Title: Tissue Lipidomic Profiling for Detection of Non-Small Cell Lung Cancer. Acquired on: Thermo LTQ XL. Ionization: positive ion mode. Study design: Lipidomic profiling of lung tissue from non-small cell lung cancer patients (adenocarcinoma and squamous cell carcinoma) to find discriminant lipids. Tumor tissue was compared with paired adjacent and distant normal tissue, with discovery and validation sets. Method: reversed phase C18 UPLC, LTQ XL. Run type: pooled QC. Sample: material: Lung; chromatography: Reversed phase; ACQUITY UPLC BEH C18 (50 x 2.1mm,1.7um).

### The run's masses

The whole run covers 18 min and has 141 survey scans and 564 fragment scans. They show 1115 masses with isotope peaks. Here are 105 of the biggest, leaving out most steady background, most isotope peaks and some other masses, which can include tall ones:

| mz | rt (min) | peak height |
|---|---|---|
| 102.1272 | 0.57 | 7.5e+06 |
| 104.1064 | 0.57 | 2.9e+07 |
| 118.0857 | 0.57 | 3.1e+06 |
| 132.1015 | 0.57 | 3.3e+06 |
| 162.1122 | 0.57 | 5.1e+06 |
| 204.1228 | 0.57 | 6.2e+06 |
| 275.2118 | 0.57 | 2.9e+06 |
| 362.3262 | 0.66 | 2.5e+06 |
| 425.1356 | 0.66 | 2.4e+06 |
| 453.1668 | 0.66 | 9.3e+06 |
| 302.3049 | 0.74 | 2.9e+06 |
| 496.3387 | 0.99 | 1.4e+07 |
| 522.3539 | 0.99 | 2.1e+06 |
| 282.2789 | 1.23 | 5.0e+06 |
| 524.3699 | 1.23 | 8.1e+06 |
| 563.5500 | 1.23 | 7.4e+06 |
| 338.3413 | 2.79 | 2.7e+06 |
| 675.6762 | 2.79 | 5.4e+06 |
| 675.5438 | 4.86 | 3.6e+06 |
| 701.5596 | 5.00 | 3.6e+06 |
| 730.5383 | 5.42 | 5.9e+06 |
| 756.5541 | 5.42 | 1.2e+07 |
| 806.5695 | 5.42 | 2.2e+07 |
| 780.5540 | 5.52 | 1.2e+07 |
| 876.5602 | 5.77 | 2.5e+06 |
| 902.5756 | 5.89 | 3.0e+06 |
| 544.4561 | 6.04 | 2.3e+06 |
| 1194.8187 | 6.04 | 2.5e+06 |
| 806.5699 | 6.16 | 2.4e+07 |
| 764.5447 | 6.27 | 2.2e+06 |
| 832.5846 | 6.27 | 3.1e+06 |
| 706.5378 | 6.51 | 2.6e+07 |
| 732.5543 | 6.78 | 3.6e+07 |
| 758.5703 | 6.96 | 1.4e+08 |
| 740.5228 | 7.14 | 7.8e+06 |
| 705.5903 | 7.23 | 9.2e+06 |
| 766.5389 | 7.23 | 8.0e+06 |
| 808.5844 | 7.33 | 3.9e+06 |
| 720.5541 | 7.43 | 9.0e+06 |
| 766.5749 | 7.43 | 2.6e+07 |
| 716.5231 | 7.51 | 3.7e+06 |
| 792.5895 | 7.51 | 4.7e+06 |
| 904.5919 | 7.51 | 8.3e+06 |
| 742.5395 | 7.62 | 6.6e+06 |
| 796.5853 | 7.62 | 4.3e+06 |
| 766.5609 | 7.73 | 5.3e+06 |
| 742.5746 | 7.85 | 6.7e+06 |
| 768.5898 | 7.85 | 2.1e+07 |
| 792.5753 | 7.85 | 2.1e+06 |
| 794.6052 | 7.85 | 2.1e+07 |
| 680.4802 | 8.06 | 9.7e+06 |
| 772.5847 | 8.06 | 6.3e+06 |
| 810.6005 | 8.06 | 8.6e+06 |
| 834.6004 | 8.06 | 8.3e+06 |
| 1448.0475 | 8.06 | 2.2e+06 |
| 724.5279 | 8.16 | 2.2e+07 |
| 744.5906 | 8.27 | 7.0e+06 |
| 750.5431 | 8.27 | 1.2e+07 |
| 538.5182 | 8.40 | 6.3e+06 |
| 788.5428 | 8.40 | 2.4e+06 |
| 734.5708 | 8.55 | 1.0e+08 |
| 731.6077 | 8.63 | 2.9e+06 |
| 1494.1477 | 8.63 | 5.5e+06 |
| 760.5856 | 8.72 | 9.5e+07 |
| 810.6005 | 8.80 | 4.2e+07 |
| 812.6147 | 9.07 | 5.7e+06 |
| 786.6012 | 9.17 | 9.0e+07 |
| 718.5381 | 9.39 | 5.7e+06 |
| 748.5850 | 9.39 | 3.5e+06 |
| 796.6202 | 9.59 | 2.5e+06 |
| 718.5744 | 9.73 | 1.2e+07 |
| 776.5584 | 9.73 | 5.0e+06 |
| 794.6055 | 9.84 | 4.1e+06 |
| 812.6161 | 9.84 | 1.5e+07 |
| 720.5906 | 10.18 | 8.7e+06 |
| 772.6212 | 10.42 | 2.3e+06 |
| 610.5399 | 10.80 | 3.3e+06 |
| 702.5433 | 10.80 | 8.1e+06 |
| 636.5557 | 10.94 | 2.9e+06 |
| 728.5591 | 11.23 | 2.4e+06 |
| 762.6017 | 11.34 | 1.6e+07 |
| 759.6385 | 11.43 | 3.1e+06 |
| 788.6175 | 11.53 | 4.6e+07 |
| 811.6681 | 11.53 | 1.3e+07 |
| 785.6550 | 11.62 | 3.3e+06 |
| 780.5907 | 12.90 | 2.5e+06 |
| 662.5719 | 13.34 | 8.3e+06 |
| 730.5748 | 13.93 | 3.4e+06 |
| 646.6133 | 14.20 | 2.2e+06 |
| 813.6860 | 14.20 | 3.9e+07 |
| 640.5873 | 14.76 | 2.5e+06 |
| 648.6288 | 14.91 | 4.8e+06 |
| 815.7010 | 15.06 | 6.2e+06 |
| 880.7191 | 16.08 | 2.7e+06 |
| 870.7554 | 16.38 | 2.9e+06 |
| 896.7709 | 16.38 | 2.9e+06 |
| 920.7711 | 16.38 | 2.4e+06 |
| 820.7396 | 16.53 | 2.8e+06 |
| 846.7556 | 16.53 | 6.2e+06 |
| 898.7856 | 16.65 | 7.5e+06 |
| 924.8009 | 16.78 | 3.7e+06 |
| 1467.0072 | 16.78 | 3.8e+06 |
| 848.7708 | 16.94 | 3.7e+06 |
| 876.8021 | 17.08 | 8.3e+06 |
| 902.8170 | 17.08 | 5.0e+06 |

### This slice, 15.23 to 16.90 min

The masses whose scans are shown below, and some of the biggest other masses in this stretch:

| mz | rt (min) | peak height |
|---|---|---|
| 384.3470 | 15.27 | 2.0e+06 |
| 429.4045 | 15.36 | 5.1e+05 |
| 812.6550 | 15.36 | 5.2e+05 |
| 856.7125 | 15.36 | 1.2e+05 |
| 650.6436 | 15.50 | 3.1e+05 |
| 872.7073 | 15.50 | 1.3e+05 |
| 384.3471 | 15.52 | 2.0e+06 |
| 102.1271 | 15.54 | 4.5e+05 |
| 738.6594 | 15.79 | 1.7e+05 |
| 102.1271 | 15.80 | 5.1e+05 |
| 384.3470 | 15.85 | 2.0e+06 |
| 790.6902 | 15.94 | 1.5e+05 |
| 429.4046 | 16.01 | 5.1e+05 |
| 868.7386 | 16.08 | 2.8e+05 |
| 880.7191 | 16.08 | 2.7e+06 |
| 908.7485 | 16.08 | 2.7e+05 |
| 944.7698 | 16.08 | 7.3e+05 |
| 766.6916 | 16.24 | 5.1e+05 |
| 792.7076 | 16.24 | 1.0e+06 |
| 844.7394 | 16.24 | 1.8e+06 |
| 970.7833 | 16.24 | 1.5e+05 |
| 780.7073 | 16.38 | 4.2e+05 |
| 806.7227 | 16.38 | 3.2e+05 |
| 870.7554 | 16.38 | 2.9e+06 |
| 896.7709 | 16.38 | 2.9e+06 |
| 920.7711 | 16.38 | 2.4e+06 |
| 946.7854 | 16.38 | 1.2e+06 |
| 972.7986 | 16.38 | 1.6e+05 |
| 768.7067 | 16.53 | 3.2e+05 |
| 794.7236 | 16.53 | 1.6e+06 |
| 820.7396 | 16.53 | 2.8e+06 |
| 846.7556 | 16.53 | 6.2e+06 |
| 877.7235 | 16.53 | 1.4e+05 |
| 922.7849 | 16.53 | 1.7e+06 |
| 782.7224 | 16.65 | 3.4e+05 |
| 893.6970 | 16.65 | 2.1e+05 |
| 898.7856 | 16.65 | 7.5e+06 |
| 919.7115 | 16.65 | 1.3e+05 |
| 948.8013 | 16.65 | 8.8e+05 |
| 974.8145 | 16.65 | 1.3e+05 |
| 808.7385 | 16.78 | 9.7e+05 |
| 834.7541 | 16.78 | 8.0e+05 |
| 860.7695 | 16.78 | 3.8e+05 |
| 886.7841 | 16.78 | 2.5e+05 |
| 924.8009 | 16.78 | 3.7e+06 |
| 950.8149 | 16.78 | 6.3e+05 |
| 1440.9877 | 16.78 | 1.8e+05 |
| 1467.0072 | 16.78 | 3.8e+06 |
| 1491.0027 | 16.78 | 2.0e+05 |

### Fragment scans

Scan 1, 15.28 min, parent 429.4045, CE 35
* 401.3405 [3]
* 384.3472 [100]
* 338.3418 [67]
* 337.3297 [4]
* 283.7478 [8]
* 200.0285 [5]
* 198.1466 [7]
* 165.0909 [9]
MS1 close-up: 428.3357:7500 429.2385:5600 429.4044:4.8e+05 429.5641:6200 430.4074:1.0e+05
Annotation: Mass differences fit C2H7N to 384.3472, C3H9NO2 to 338.3418. Formula candidates: C25H53N2O3+, score 0.76. If right, neutral C25H52N2O3, [M+H]+. Under C25H53N2O3+: assigned ions: 384.3472 C23H46NO3+, 338.3418 C22H44NO+, 165.0909 C10H13O2+. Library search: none.

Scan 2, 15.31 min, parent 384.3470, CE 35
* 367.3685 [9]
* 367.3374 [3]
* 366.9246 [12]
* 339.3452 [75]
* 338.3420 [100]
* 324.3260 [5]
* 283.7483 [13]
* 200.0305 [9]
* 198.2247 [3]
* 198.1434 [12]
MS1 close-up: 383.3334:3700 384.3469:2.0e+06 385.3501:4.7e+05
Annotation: The ion is C23H46NO3+. Some main peaks are unassigned, so the spectrum may be mixed.

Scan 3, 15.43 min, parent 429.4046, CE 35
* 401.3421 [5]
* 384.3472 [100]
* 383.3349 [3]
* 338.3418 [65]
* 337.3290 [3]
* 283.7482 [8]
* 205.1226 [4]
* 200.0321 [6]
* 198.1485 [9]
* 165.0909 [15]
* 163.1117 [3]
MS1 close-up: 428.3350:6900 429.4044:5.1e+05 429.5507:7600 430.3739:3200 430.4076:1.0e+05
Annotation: Mass differences fit C2H7N to 384.3472, C3H9NO2 to 338.3418. Formula candidates: C25H53N2O3+, score 0.76. If right, neutral C25H52N2O3, [M+H]+. Under C25H53N2O3+: assigned ions: 384.3472 C23H46NO3+, 338.3418 C22H44NO+, 198.1485 C11H20NO2+, 165.0909 C10H13O2+. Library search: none.

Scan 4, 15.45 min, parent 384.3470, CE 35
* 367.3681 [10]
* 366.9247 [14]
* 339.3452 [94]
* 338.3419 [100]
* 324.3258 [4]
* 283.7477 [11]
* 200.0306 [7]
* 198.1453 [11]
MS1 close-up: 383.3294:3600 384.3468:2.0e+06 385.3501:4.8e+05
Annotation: The ion is C23H46NO3+. Some main peaks are unassigned, so the spectrum may be mixed.

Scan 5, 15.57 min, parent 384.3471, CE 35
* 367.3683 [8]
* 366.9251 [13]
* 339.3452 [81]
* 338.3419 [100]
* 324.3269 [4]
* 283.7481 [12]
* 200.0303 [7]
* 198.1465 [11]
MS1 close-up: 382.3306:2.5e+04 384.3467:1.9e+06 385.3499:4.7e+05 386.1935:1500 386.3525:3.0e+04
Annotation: The ion is C23H46NO3+. Some main peaks are unassigned, so the spectrum may be mixed.

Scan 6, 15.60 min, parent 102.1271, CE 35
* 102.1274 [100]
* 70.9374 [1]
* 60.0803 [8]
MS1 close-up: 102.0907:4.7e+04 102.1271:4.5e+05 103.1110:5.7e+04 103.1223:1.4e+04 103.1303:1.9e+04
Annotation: The ion is C6H16N+. (p = 0.91). Class: Organonitrogen compounds.
Assigned peaks: m/z 60.0803 C3H10N+ (C3H6 lost); m/z 102.1274 precursor

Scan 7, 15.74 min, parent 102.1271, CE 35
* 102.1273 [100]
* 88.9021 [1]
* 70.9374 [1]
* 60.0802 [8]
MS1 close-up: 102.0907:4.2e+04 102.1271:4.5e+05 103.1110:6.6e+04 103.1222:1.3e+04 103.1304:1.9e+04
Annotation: The ion is C6H16N+. (p = 0.91). Class: Organonitrogen compounds.
Assigned peaks: m/z 60.0802 C3H10N+ (C3H6 lost); m/z 102.1273 precursor

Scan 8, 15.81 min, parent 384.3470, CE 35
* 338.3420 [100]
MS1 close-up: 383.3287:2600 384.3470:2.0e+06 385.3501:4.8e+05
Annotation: The ion is C23H46NO3+. This scan alone may not settle the call. (p = 0.93).
Assigned peaks: m/z 338.3420 C22H44NO+ (CH2O2 lost)

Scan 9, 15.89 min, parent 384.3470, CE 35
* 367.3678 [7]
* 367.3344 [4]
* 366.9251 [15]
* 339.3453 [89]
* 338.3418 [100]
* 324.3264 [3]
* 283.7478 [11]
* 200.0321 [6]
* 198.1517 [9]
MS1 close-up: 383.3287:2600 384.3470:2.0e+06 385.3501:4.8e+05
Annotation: The ion is C23H46NO3+. Some main peaks are unassigned, so the spectrum may be mixed.

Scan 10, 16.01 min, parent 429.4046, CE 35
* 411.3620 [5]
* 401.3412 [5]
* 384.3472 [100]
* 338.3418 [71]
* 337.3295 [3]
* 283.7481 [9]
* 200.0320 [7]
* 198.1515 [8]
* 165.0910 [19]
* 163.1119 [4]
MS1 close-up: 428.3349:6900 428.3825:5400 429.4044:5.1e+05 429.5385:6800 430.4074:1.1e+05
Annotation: Mass differences fit C2H7N to 384.3472, C3H9NO2 to 338.3418. Formula candidates: C25H53N2O3+, score 0.63. If right, neutral C25H52N2O3, [M+H]+. Under C25H53N2O3+: fragments: 384.3472 C23H46NO3+, 338.3418 C22H44NO+, 165.0910 C10H13O2+, 163.1119 C11H15O+. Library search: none.

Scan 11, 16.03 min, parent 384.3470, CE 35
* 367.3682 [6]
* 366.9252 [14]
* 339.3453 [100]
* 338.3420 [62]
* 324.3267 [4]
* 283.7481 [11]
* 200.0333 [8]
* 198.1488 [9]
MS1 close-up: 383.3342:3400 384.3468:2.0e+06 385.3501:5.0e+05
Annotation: The ion is C23H46NO3+. Some main peaks are unassigned, so the spectrum may be mixed.

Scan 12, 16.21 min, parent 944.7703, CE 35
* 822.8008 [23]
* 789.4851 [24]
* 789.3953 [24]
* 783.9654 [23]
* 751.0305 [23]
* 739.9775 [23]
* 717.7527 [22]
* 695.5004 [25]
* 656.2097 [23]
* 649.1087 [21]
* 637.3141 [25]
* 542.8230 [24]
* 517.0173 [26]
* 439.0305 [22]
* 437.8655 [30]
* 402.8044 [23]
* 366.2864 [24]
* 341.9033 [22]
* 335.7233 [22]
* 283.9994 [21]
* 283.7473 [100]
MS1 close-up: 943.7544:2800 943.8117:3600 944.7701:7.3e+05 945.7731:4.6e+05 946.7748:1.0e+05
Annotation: Tentative composition C61H102NO6+. Some main peaks are unassigned, so the spectrum may be mixed.

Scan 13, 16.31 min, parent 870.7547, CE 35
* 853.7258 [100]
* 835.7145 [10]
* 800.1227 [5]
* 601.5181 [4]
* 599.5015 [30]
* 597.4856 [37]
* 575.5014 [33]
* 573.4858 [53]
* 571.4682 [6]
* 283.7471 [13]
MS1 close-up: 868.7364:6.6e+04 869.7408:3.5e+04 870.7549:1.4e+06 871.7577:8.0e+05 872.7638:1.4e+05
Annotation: [M+NH4]+ of TG 52:5, C55H96O6 (rule-based lipid annotation).
Assigned peaks: m/z 573.4858 C37H65O4+; m/z 575.5014 C37H67O4+; m/z 597.4856 C39H65O4+; m/z 599.5015 C39H67O4+; m/z 835.7145 C55H95O5+ (H2O + NH3 lost); m/z 853.7258 C55H97O6+ (NH3 lost)

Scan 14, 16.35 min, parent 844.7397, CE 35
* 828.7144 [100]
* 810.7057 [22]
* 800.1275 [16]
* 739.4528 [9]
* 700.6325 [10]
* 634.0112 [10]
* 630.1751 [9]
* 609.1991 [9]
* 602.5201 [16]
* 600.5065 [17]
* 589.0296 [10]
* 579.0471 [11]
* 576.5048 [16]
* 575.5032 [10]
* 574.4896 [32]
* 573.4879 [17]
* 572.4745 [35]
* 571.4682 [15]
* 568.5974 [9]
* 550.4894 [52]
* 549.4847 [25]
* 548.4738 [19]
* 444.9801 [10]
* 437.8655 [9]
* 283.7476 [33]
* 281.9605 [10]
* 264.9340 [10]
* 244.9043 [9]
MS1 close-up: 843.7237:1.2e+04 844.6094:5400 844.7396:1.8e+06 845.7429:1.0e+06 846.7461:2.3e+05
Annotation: [M+NH4]+ of TG 50:4, C53H94O6 (rule-based lipid annotation).
Assigned peaks: m/z 549.4847 C35H65O4+; m/z 573.4879 C37H65O4+; m/z 575.5032 C37H67O4+; m/z 810.7057 C53H94O5+•

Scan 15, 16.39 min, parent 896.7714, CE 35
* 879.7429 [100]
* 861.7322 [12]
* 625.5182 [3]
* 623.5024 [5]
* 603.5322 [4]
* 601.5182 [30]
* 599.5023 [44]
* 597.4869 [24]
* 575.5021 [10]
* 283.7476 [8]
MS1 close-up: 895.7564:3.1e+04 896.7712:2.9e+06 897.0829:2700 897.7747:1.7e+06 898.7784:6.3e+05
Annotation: triacylglycerol; TG 54:6; C57H98O6; [M+NH4]+.
Assigned peaks: m/z 575.5021 C37H67O4+; m/z 597.4869 C39H65O4+; m/z 599.5023 C39H67O4+; m/z 601.5182 C39H69O4+; m/z 623.5024 C41H67O4+; m/z 861.7322 C57H97O5+ (H2O + NH3 lost); m/z 879.7429 C57H99O6+ (NH3 lost)

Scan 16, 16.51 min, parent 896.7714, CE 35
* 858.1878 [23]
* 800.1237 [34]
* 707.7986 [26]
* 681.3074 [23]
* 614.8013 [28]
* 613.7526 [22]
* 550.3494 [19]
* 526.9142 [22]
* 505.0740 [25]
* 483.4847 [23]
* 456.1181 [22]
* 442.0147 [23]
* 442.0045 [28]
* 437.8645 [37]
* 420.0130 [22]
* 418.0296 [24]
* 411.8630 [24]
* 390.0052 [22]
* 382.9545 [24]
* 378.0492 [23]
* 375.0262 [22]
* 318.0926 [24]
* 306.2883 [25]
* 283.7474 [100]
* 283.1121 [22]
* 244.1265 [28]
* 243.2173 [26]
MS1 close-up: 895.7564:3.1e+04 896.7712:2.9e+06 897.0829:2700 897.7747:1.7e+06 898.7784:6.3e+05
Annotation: Tentative composition C57H102NO6+. This scan alone may not settle the call. Some main peaks are unassigned, so the spectrum may be mixed.

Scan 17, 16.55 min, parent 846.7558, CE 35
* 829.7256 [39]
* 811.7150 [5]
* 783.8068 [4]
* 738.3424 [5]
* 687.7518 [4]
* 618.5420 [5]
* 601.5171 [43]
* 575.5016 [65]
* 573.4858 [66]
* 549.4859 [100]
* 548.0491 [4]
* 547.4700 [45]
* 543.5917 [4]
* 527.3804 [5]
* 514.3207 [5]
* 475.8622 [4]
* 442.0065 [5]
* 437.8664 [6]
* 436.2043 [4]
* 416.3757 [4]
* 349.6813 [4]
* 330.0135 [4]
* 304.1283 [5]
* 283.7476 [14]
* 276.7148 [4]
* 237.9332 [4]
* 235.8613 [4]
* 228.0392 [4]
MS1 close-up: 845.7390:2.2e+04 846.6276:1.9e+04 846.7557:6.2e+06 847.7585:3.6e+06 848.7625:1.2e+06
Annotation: [M+NH4]+ of TG 50:3, C53H96O6 (rule-based lipid annotation).
Assigned peaks: m/z 547.4700 C35H63O4+; m/z 549.4859 C35H65O4+; m/z 573.4858 C37H65O4+; m/z 575.5016 C37H67O4+; m/z 601.5171 C39H69O4+; m/z 811.7150 C53H95O5+ (H2O + NH3 lost); m/z 829.7256 C53H97O6+ (NH3 lost)

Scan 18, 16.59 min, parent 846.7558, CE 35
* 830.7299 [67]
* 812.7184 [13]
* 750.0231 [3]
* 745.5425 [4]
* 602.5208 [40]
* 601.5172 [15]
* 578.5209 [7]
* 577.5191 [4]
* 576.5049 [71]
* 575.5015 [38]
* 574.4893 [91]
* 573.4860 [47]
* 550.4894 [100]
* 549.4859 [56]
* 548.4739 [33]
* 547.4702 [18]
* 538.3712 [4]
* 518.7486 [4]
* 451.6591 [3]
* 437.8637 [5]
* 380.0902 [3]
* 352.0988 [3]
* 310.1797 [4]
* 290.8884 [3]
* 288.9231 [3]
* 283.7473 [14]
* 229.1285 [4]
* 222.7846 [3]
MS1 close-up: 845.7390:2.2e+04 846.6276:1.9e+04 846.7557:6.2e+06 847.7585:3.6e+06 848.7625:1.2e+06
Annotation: [M+NH4]+ of TG 50:3, C53H96O6 (rule-based lipid annotation).
Assigned peaks: m/z 547.4702 C35H63O4+; m/z 549.4859 C35H65O4+; m/z 573.4860 C37H65O4+; m/z 575.5015 C37H67O4+; m/z 601.5172 C39H69O4+

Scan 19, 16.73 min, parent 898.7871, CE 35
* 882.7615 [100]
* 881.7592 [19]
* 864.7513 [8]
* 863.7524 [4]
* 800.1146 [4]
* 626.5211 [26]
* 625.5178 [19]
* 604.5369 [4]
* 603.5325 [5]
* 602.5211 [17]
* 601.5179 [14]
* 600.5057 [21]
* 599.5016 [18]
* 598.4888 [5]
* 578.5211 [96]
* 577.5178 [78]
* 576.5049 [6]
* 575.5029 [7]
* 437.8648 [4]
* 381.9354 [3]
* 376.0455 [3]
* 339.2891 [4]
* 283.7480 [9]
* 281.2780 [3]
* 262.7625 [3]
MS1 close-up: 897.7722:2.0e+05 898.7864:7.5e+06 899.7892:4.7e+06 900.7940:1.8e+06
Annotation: Level 3: TG 54:5 | C57H100O6 | [M+NH4]+.
Assigned peaks: m/z 575.5029 C37H67O4+; m/z 577.5178 C37H69O4+; m/z 599.5016 C39H67O4+; m/z 601.5179 C39H69O4+; m/z 603.5325 C39H71O4+; m/z 625.5178 C41H69O4+; m/z 881.7592 C57H101O6+ (NH3 lost)

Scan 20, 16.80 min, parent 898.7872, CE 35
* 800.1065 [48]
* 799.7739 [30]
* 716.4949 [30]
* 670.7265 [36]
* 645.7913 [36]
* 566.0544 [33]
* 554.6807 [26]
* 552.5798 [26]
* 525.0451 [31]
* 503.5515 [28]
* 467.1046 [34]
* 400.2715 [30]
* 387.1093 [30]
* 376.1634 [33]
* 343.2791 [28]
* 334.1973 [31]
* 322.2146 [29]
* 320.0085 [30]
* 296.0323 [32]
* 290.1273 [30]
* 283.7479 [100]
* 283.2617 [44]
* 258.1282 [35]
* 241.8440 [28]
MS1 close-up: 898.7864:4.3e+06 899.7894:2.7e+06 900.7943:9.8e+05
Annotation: The ion is C57H104NO6+. This scan alone may not settle the call.

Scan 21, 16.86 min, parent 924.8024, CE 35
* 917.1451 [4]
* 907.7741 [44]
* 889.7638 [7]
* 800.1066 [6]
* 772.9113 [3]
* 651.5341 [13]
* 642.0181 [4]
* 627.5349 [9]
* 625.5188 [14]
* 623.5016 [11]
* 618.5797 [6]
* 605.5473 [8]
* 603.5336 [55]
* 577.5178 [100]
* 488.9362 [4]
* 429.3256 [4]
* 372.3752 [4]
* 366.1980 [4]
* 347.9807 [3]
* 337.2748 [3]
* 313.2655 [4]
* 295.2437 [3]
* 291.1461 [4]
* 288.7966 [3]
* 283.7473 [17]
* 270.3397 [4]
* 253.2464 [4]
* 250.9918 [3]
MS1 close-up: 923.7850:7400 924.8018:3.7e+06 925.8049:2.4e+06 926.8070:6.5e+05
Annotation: Level 3: TG 56:6 | C59H102O6 | [M+NH4]+.
Assigned peaks: m/z 577.5178 C37H69O4+; m/z 603.5336 C39H71O4+; m/z 605.5473 C39H73O4+; m/z 618.5797 C40H76NO3+; m/z 623.5016 C41H67O4+; m/z 625.5188 C41H69O4+; m/z 627.5349 C41H71O4+; m/z 651.5341 C43H71O4+; m/z 889.7638 C59H101O5+ (H2O + NH3 lost); m/z 907.7741 C59H103O6+ (NH3 lost)

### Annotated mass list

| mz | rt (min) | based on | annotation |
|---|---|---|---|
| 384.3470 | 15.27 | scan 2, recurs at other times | probably C23H46NO3+ (the spectrum may be mixed) (perhaps background, or a peak's tail) |
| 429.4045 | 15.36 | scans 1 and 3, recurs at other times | not assigned (perhaps background, or a peak's tail) |
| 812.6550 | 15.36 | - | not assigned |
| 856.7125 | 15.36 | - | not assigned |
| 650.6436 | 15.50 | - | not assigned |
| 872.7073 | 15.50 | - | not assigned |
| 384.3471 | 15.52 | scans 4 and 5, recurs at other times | probably C23H46NO3+ (the spectrum may be mixed) (perhaps background, or a peak's tail) |
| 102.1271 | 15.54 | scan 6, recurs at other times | C6H16N+ (perhaps background, or a peak's tail) |
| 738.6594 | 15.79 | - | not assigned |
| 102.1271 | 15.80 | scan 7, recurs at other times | C6H16N+ (perhaps background, or a peak's tail) |
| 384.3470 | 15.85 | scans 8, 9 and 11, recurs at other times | probably C23H46NO3+ (perhaps background, or a peak's tail) |
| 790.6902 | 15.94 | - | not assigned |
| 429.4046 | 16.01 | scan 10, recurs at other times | not assigned (perhaps background, or a peak's tail) |
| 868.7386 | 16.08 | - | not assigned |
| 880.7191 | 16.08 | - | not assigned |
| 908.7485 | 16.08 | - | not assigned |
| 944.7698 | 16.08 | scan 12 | tentatively C61H102NO6+ (the spectrum may be mixed) |
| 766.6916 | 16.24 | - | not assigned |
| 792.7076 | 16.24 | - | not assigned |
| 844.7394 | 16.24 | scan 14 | TG 50:4, C53H94O6 [M+NH4]+ |
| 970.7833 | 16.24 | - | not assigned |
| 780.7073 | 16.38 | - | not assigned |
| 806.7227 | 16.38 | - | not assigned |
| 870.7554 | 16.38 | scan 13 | TG 52:5, C55H96O6 [M+NH4]+ |
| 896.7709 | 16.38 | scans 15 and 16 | TG 54:6, C57H98O6 [M+NH4]+ |
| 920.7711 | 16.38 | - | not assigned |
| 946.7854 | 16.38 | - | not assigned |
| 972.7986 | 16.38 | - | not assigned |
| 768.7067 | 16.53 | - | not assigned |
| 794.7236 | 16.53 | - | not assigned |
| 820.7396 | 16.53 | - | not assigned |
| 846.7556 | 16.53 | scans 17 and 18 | TG 50:3, C53H96O6 [M+NH4]+ |
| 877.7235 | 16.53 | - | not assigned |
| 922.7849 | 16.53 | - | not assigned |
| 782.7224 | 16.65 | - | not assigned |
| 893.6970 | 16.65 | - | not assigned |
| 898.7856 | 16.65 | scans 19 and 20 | TG 54:5, C57H100O6 [M+NH4]+ |
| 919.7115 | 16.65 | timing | probably [M+K]+ of the molecule that gives 898.7856 (TG 54:5) |
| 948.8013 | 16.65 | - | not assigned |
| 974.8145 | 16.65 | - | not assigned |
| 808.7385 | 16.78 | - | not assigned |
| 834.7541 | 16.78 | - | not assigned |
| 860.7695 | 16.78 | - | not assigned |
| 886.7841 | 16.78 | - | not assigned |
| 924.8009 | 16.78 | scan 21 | TG 56:6, C59H102O6 [M+NH4]+ |
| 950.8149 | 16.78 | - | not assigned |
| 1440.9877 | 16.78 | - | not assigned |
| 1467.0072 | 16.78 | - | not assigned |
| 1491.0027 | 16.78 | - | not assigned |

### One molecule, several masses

- At 16.65 min, 2 masses probably come from one molecule, TG 54:5 (C57H100O6): 898.7856 [M+NH4]+ and 919.7115 [M+K]+.